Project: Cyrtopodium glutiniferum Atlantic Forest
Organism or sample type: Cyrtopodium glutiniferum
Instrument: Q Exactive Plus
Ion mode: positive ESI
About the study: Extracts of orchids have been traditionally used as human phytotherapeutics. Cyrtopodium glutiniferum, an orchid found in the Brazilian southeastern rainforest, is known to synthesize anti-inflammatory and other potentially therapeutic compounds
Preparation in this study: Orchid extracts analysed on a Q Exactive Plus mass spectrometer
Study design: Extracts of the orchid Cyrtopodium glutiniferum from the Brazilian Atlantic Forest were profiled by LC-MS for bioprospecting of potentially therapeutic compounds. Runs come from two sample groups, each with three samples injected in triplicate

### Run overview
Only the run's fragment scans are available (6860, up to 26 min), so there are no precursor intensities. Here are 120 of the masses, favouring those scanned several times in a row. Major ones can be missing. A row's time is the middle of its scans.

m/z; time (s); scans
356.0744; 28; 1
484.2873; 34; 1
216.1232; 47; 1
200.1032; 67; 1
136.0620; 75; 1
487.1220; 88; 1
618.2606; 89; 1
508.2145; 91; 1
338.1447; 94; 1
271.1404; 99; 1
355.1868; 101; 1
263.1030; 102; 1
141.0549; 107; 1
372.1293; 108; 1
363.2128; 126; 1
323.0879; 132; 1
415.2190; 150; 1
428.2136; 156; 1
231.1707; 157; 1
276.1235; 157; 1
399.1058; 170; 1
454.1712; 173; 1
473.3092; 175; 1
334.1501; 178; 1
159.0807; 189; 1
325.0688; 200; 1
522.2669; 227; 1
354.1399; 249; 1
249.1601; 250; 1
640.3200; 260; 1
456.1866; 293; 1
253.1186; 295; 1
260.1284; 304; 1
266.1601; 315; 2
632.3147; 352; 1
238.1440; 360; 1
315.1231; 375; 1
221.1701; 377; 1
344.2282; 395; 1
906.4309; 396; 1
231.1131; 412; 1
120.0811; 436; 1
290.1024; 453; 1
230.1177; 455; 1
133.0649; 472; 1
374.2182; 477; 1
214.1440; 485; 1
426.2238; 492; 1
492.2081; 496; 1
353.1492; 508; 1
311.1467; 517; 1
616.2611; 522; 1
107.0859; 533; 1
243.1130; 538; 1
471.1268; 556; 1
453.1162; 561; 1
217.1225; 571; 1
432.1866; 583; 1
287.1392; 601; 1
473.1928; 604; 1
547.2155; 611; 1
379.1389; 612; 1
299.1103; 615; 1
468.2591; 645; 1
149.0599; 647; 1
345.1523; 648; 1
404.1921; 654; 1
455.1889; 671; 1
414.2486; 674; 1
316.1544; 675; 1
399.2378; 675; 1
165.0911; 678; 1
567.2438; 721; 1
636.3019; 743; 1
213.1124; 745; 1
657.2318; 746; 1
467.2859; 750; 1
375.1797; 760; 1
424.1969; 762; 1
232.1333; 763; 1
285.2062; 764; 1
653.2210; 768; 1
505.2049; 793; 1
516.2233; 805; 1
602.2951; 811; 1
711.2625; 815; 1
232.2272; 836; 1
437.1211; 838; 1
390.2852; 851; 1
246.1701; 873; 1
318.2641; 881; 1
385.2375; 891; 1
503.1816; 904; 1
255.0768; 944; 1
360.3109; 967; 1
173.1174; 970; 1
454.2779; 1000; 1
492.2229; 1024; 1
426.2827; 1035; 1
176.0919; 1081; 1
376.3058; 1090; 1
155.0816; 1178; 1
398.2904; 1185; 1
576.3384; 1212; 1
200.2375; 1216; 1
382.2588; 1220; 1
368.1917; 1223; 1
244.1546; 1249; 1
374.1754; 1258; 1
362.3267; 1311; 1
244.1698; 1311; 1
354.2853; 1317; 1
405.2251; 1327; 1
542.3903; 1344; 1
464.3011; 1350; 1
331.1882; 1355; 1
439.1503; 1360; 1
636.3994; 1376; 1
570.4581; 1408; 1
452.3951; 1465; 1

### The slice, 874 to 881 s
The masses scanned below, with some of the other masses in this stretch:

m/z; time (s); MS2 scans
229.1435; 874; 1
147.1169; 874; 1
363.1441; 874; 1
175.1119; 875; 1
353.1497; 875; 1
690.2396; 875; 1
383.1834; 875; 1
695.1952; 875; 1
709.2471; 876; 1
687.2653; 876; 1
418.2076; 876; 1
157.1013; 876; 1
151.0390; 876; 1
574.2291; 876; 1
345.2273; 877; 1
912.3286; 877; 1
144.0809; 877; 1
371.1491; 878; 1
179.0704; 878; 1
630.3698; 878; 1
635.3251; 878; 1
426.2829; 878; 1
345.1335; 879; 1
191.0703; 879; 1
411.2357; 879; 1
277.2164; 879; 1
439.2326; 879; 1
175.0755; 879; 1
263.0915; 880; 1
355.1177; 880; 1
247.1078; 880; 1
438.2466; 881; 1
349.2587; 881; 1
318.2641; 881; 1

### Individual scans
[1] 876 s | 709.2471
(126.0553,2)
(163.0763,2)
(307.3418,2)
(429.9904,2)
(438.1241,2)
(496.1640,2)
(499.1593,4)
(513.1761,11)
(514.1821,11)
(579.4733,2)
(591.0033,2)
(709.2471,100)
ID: Ion formula probably C35H42NaO14+.
Peaks:
  709.2471 C35H42NaO14+ precursor
  514.1821 C25H31NaO10+•
  499.1593 C24H28NaO10+
  163.0763 C10H11O2+

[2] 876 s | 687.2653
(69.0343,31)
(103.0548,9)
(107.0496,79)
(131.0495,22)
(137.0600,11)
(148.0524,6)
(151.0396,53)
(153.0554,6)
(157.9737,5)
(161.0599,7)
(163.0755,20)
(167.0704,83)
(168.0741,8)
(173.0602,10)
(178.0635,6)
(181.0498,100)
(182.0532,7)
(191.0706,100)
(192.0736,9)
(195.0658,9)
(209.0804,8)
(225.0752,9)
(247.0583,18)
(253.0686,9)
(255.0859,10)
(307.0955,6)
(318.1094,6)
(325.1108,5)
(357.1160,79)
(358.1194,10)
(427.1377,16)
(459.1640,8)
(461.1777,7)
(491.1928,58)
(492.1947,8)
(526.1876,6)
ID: Fragments with one fitting formula: 153.0554 C8H9O3+, 107.0496 C7H7O+, 103.0548 C8H7+, 69.0343 C4H5O+.

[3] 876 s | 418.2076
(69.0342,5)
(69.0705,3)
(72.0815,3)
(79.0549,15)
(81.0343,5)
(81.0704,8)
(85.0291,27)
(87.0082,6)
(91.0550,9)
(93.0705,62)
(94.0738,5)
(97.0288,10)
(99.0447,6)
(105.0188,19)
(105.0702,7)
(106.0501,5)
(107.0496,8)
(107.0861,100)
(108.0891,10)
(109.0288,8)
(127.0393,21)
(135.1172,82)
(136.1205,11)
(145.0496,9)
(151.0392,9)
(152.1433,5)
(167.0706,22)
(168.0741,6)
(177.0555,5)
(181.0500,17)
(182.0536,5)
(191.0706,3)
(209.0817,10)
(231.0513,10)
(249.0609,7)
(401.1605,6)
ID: Likely formula C19H28O9 ([M+NH4]+, ion C19H32NO9+). Class: Prenol lipids.
Peaks:
  249.0609 C9H13O8+
  231.0513 C9H11O7+
  209.0817 C11H13O4+
  181.0500 C9H9O4+
  177.0555 C10H9O3+
  167.0706 C9H11O3+
  152.1433 C10H18N+
  151.0392 C8H7O3+
  145.0496 C6H9O4+
  135.1172 C10H15+
  127.0393 C6H7O3+
  109.0288 C6H5O2+
  107.0861 C8H11+
  107.0496 C7H7O+
  105.0702 C8H9+
  105.0188 C3H5O4+
  99.0447 C5H7O2+
  97.0288 C5H5O2+
  93.0705 C7H9+
  91.0550 C7H7+
  87.0082 C3H3O3+
  85.0291 C4H5O2+
  81.0704 C6H9+
  81.0343 C5H5O+
  79.0549 C6H7+
  69.0342 C4H5O+

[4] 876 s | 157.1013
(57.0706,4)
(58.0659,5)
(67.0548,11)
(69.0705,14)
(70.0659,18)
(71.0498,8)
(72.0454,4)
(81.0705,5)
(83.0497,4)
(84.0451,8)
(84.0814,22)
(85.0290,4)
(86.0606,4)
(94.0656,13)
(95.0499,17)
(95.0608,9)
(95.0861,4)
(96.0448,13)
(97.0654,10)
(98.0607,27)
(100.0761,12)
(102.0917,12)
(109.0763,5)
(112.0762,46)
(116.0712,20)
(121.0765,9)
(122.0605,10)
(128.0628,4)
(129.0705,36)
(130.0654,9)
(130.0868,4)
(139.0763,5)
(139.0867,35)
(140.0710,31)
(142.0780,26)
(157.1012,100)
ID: Losses from the precursor: C2H4 to 129.0705. Fragments with one fitting formula: 129.0705 C10H9+, 95.0861 C7H11+, 81.0705 C6H9+, 69.0705 C5H9+, 67.0548 C5H7+, 57.0706 C4H9+.

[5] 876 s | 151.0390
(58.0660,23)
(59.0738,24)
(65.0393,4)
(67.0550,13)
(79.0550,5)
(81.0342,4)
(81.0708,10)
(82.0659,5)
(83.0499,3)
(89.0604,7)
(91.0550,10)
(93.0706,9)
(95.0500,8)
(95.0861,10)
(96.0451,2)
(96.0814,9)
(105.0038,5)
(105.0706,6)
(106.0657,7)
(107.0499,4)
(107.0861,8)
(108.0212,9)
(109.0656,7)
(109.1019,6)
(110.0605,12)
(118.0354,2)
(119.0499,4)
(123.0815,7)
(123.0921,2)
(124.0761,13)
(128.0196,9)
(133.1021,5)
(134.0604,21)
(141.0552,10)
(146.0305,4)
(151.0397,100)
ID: Ion formula probably C8H7O3+.

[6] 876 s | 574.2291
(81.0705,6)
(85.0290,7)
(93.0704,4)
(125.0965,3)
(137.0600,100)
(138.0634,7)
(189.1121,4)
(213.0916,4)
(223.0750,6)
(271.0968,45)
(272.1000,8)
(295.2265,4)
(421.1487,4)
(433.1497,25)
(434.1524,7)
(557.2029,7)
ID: Likely formula C29H32O11 ([M+NH4]+, ion C29H36NO11+).
Peaks:
  557.2029 C29H33O11+ loss of NH3
  271.0968 C16H15O4+
  213.0916 C14H13O2+
  137.0600 C8H9O2+
  93.0704 C7H9+
  85.0290 C4H5O2+
  81.0705 C6H9+

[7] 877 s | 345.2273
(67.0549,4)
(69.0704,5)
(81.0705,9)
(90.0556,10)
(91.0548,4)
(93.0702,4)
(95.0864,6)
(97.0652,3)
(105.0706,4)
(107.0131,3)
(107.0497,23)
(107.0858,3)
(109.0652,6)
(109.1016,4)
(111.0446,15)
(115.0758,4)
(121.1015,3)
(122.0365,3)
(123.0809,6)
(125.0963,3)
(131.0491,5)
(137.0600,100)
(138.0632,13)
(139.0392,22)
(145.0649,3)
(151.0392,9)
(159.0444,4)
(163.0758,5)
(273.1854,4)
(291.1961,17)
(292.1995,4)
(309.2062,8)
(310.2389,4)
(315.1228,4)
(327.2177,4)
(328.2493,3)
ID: Likely formula C18H32O6 ([M+H]+, ion C18H33O6+).
Candidates for C18H32O6 [M+H]+, with the chance of each:
  0.06 FA 18:2+4O, CCC(O)C1CC(O)C(C=CC(O)CCCCCCCC(=O)O)O1
  0.05 delta14-10-PhytoF, CCC(O)C=CC1OC(C(O)CCCCCCCC(=O)O)CC1O
  0.04 delta14-9-PhytoF, CCC(O)C=CC(O)C1CC(O)C(CCCCCCCC(=O)O)O1
  0.85 something else
Peaks:
  327.2177 C18H31O5+ loss of H2O
  291.1961 C18H27O3+ loss of 3 H2O
  163.0758 C10H11O2+
  151.0392 C8H7O3+
  139.0392 C7H7O3+
  137.0600 C8H9O2+
  131.0491 C9H7O+
  123.0809 C8H11O+
  111.0446 C6H7O2+
  109.0652 C7H9O+
  107.0497 C7H7O+
  105.0706 C8H9+
  95.0864 C7H11+
  81.0705 C6H9+
  69.0704 C5H9+
  67.0549 C5H7+

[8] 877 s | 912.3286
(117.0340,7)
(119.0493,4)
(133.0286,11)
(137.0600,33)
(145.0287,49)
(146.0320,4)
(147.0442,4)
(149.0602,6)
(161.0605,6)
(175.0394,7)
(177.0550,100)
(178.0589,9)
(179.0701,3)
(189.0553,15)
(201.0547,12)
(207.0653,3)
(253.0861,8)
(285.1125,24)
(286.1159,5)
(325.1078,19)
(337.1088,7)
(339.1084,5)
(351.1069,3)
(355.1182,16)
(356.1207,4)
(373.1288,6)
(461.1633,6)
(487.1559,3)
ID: Likely formula C45H50O19 ([M+NH4]+, ion C45H54NO19+).
Peaks:
  373.1288 C20H21O7+
  355.1182 C20H19O6+
  339.1084 C16H19O8+
  337.1088 C20H17O5+
  325.1078 C19H17O5+
  285.1125 C17H17O4+
  253.0861 C16H13O3+
  201.0547 C12H9O3+
  189.0553 C11H9O3+
  177.0550 C10H9O3+
  175.0394 C10H7O3+
  161.0605 C10H9O2+
  149.0602 C9H9O2+
  147.0442 C9H7O2+
  145.0287 C9H5O2+
  137.0600 C8H9O2+
  133.0286 C8H5O2+
  119.0493 C8H7O+
  117.0340 C8H5O+

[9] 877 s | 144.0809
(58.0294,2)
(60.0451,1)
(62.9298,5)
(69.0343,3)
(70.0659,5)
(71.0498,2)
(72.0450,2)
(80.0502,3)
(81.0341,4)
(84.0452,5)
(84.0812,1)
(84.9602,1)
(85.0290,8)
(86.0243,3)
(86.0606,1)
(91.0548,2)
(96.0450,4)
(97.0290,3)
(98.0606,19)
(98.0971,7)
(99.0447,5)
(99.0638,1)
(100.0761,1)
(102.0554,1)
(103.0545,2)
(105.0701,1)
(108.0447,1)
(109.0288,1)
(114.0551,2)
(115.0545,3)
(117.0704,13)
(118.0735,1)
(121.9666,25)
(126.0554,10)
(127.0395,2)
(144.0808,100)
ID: Ion formula probably C10H10N+.

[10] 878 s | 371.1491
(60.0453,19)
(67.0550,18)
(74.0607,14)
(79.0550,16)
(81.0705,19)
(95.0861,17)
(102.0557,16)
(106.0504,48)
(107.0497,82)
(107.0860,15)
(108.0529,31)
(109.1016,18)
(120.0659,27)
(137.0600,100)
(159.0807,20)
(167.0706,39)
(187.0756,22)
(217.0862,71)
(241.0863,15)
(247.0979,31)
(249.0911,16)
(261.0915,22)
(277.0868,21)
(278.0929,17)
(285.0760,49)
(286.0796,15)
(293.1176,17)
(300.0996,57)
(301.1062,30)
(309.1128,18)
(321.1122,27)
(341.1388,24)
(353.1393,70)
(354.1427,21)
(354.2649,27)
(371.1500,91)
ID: The ion is C21H23O6+.
Peaks:
  371.1500 C21H23O6+ precursor
  353.1393 C21H21O5+ loss of H2O
  341.1388 C20H21O5+ loss of CH2O
  309.1128 C19H17O4+ loss of C2H6O2
  300.0996 C17H16O5+•
  293.1176 C19H17O3+ loss of C2H6O3
  285.0760 C16H13O5+ loss of C5H10O
  277.0868 C18H13O3+
  261.0915 C18H13O2+
  247.0979 C14H15O4+
  241.0863 C15H13O3+
  217.0862 C13H13O3+
  187.0756 C12H11O2+
  167.0706 C9H11O3+
  159.0807 C11H11O+
  137.0600 C8H9O2+
  109.1016 C8H13+
  107.0860 C8H11+
  107.0497 C7H7O+
  95.0861 C7H11+
  81.0705 C6H9+
  79.0550 C6H7+
  67.0550 C5H7+

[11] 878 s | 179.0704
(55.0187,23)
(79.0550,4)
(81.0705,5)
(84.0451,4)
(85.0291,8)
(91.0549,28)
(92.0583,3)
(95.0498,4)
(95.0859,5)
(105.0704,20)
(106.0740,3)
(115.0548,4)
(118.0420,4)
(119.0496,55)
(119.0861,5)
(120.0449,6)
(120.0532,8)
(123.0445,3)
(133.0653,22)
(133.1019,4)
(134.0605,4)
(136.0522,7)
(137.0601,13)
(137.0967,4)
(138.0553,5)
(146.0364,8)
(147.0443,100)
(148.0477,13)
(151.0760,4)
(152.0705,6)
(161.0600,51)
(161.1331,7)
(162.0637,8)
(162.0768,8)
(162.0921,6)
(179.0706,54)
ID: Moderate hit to Coniferyl aldehyde, COc1cc(C=CC=O)ccc1O; C10H10O3 as [M+H]+. The formula is firmer than the structure.
Peaks:
  179.0706 C10H11O3+ precursor
  161.0600 C10H9O2+ loss of H2O
  151.0760 C9H11O2+ loss of CO
  147.0443 C9H7O2+ loss of CH4O
  137.0601 C8H9O2+ loss of C2H2O
  133.0653 C9H9O+ loss of CH2O2
  123.0445 C7H7O2+ loss of C3H4O
  119.0496 C8H7O+ loss of C2H4O2
  115.0548 C9H7+ loss of CH2O2 + H2O
  105.0704 C8H9+ loss of C2H2O3
  95.0859 C7H11+ loss of C3O3
  95.0498 C6H7O+ loss of C4H4O2
  91.0549 C7H7+ loss of C3H4O3
  85.0291 C4H5O2+ loss of C6H6O
  79.0550 C6H7+
  55.0187 C3H3O+

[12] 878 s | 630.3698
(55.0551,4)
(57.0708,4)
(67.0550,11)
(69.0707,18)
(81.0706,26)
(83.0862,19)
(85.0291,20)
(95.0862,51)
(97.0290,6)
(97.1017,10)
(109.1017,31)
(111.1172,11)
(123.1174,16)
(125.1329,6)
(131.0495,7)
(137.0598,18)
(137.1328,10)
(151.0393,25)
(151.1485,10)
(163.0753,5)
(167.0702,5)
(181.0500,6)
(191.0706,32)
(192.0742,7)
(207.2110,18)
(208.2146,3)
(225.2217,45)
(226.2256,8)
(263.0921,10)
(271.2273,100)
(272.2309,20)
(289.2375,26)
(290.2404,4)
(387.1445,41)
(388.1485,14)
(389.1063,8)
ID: Likely formula C28H52O14 ([M+NH4]+, ion C28H56NO14+). This ion alone may not settle the call.
Peaks:
  271.2273 C16H31O3+
  263.0921 C14H15O5+
  225.2217 C15H29O+
  207.2110 C15H27+
  191.0706 C11H11O3+
  181.0500 C9H9O4+
  167.0702 C9H11O3+
  163.0753 C10H11O2+
  151.1485 C11H19+
  151.0393 C8H7O3+
  137.1328 C10H17+
  137.0598 C8H9O2+
  131.0495 C9H7O+
  125.1329 C9H17+
  123.1174 C9H15+
  111.1172 C8H15+
  109.1017 C8H13+
  97.1017 C7H13+
  97.0290 C5H5O2+
  95.0862 C7H11+
  85.0291 C4H5O2+
  83.0862 C6H11+
  81.0706 C6H9+
  69.0707 C5H9+
  67.0550 C5H7+
  57.0708 C4H9+

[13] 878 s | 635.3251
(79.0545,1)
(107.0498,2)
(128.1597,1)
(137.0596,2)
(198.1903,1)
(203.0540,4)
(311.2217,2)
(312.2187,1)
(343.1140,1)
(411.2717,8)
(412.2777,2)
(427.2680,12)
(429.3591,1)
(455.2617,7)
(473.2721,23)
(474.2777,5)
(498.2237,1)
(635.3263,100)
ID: Appears at about the same time as scan 12, and together they fit one molecule, C28H52O14, as [M+NH4]+ there and [M+Na]+ here. That would make the ion C28H52NaO14+.

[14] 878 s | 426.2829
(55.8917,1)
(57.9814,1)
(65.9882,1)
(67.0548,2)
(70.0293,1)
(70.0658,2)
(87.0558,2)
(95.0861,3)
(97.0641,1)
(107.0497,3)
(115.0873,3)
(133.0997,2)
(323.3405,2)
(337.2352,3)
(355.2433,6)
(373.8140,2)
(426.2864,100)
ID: Ion formula probably C21H41NNaO6+. This scan alone may not settle the call.

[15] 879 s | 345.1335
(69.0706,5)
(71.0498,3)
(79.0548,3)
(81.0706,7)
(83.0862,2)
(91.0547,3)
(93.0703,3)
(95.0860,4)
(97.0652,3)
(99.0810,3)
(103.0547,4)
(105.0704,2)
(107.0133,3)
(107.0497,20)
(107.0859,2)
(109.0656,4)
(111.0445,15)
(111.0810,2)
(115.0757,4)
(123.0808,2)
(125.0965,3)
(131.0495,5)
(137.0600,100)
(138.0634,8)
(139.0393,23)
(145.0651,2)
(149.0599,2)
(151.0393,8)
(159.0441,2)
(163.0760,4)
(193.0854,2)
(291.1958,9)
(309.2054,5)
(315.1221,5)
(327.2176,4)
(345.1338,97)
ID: Likely formula C19H20O6 ([M+H]+, ion C19H21O6+).
Peaks:
  345.1338 C19H21O6+ precursor
  163.0760 C10H11O2+
  151.0393 C8H7O3+
  139.0393 C7H7O3+
  137.0600 C8H9O2+
  131.0495 C9H7O+
  111.0445 C6H7O2+
  107.0497 C7H7O+
  95.0860 C7H11+
  81.0706 C6H9+
  69.0706 C5H9+

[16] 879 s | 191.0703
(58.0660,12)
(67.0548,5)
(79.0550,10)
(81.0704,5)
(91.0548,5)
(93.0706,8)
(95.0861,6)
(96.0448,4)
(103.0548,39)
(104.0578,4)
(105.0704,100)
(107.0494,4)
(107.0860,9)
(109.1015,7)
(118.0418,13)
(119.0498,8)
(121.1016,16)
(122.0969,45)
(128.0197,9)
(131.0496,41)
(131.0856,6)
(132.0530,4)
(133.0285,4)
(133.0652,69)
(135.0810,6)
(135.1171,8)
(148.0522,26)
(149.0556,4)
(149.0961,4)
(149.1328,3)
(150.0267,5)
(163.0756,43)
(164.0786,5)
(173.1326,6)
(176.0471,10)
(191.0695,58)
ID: Losses from the precursor: CO to 163.0756, C2H4O2 to 131.0496, C3H2O3 to 105.0704. Fragments with one fitting formula: 135.0810 C9H11O+, 131.0856 C10H11+, 107.0860 C8H11+, 105.0704 C8H9+, 103.0548 C8H7+, 95.0861 C7H11+, 93.0706 C7H9+, 91.0548 C7H7+, 81.0704 C6H9+, 79.0550 C6H7+.

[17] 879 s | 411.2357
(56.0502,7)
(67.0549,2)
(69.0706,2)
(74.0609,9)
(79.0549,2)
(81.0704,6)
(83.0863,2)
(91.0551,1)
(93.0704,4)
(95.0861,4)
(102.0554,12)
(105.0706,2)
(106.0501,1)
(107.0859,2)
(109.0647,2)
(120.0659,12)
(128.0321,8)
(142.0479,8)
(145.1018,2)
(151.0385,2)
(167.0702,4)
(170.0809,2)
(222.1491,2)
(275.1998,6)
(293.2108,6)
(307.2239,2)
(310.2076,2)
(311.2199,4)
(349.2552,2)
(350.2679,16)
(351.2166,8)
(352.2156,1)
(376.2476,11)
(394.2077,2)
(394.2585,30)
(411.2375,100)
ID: Likely formula C20H36O7 ([M+Na]+, ion C20H36NaO7+).

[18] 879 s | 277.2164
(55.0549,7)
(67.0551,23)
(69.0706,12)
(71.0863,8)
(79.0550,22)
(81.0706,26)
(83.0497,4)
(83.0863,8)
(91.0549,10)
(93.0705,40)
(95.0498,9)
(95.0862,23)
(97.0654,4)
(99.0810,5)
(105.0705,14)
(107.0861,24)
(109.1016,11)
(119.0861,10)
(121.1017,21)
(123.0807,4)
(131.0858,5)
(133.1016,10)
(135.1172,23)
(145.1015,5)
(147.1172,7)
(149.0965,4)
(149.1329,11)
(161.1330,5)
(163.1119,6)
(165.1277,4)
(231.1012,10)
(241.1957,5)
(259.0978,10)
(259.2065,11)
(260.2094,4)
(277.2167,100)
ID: The ion is C18H29O2+.
Peaks:
  277.2167 C18H29O2+ precursor
  259.2065 C18H27O+ loss of H2O
  241.1957 C18H25+ loss of 2 H2O
  165.1277 C11H17O+
  163.1119 C11H15O+
  161.1330 C12H17+
  149.1329 C11H17+
  149.0965 C10H13O+
  147.1172 C11H15+
  145.1015 C11H13+
  135.1172 C10H15+
  133.1016 C10H13+
  131.0858 C10H11+
  123.0807 C8H11O+
  121.1017 C9H13+
  119.0861 C9H11+
  109.1016 C8H13+
  107.0861 C8H11+
  105.0705 C8H9+
  99.0810 C6H11O+
  97.0654 C6H9O+
  95.0862 C7H11+
  95.0498 C6H7O+
  93.0705 C7H9+
  91.0549 C7H7+
  83.0863 C6H11+
  83.0497 C5H7O+
  81.0706 C6H9+
  79.0550 C6H7+
  71.0863 C5H11+
  69.0706 C5H9+
  67.0551 C5H7+
  55.0549 C4H7+

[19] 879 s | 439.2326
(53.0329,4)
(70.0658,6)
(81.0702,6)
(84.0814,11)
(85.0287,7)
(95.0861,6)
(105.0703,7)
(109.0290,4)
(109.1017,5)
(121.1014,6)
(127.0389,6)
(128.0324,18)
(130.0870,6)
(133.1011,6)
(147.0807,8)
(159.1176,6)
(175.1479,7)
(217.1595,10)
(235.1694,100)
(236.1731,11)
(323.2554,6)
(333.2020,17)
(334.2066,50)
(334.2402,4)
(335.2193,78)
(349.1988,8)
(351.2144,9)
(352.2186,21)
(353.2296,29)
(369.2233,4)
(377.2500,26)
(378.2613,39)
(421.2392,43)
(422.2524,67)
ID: Fragments with one fitting formula: 159.1176 C12H15+, 147.0807 C10H11O+, 130.0870 C6H12NO2+, 121.1014 C9H13+, 105.0703 C8H9+, 95.0861 C7H11+, 85.0287 C4H5O2+, 84.0814 C5H10N+, 81.0702 C6H9+, 70.0658 C4H8N+.

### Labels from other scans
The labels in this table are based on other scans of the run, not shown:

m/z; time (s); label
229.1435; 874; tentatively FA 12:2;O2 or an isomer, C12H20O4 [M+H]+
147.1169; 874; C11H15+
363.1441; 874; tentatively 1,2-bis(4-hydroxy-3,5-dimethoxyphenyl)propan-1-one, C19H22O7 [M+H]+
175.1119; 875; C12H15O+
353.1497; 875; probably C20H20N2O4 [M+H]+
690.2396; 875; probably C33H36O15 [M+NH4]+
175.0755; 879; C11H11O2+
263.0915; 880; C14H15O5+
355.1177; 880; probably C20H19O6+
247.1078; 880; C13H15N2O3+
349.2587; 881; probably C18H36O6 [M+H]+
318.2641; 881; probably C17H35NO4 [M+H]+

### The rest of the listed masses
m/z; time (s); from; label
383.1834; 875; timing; probably [M+K]+ of the molecule that gives 345.2273 (C18H32O6)
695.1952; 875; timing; probably [M+Na]+ of the molecule that gives 690.2396 (C33H36O15)
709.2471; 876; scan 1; tentatively C35H42NaO14+
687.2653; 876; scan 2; unassigned
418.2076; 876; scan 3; probably C19H28O9 [M+NH4]+
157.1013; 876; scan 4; unassigned
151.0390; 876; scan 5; tentatively C8H7O3+
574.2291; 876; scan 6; probably C29H32O11 [M+NH4]+
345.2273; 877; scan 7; probably C18H32O6 [M+H]+
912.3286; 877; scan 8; probably C45H50O19 [M+NH4]+
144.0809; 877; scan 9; tentatively C10H10N+
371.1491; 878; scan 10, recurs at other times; C21H23O6+ (perhaps background, or a peak's tail)
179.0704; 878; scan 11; tentatively Coniferyl aldehyde or an isomer, C10H10O3 [M+H]+
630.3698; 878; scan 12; probably C28H52O14 [M+NH4]+
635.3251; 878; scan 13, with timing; probably [M+Na]+ of the molecule that gives 630.3698 (C28H52O14)
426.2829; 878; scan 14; tentatively C21H41NNaO6+
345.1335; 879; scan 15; probably C19H20O6 [M+H]+
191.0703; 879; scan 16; unassigned
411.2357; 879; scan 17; probably C20H36O7 [M+Na]+
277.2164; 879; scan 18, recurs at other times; C18H29O2+ (perhaps background, or a peak's tail)
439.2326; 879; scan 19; unassigned
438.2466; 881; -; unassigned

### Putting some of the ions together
- At 875 s, 2 masses probably come from one molecule, C33H36O15: 690.2396 [M+NH4]+ and 695.1952 [M+Na]+.
- At 877 s, 2 masses probably come from one molecule, C18H32O6: 345.2273 [M+H]+ and 383.1834 [M+K]+.
- At 878 s, 2 masses probably come from one molecule, C28H52O14: 630.3698 [M+NH4]+ and 635.3251 [M+Na]+.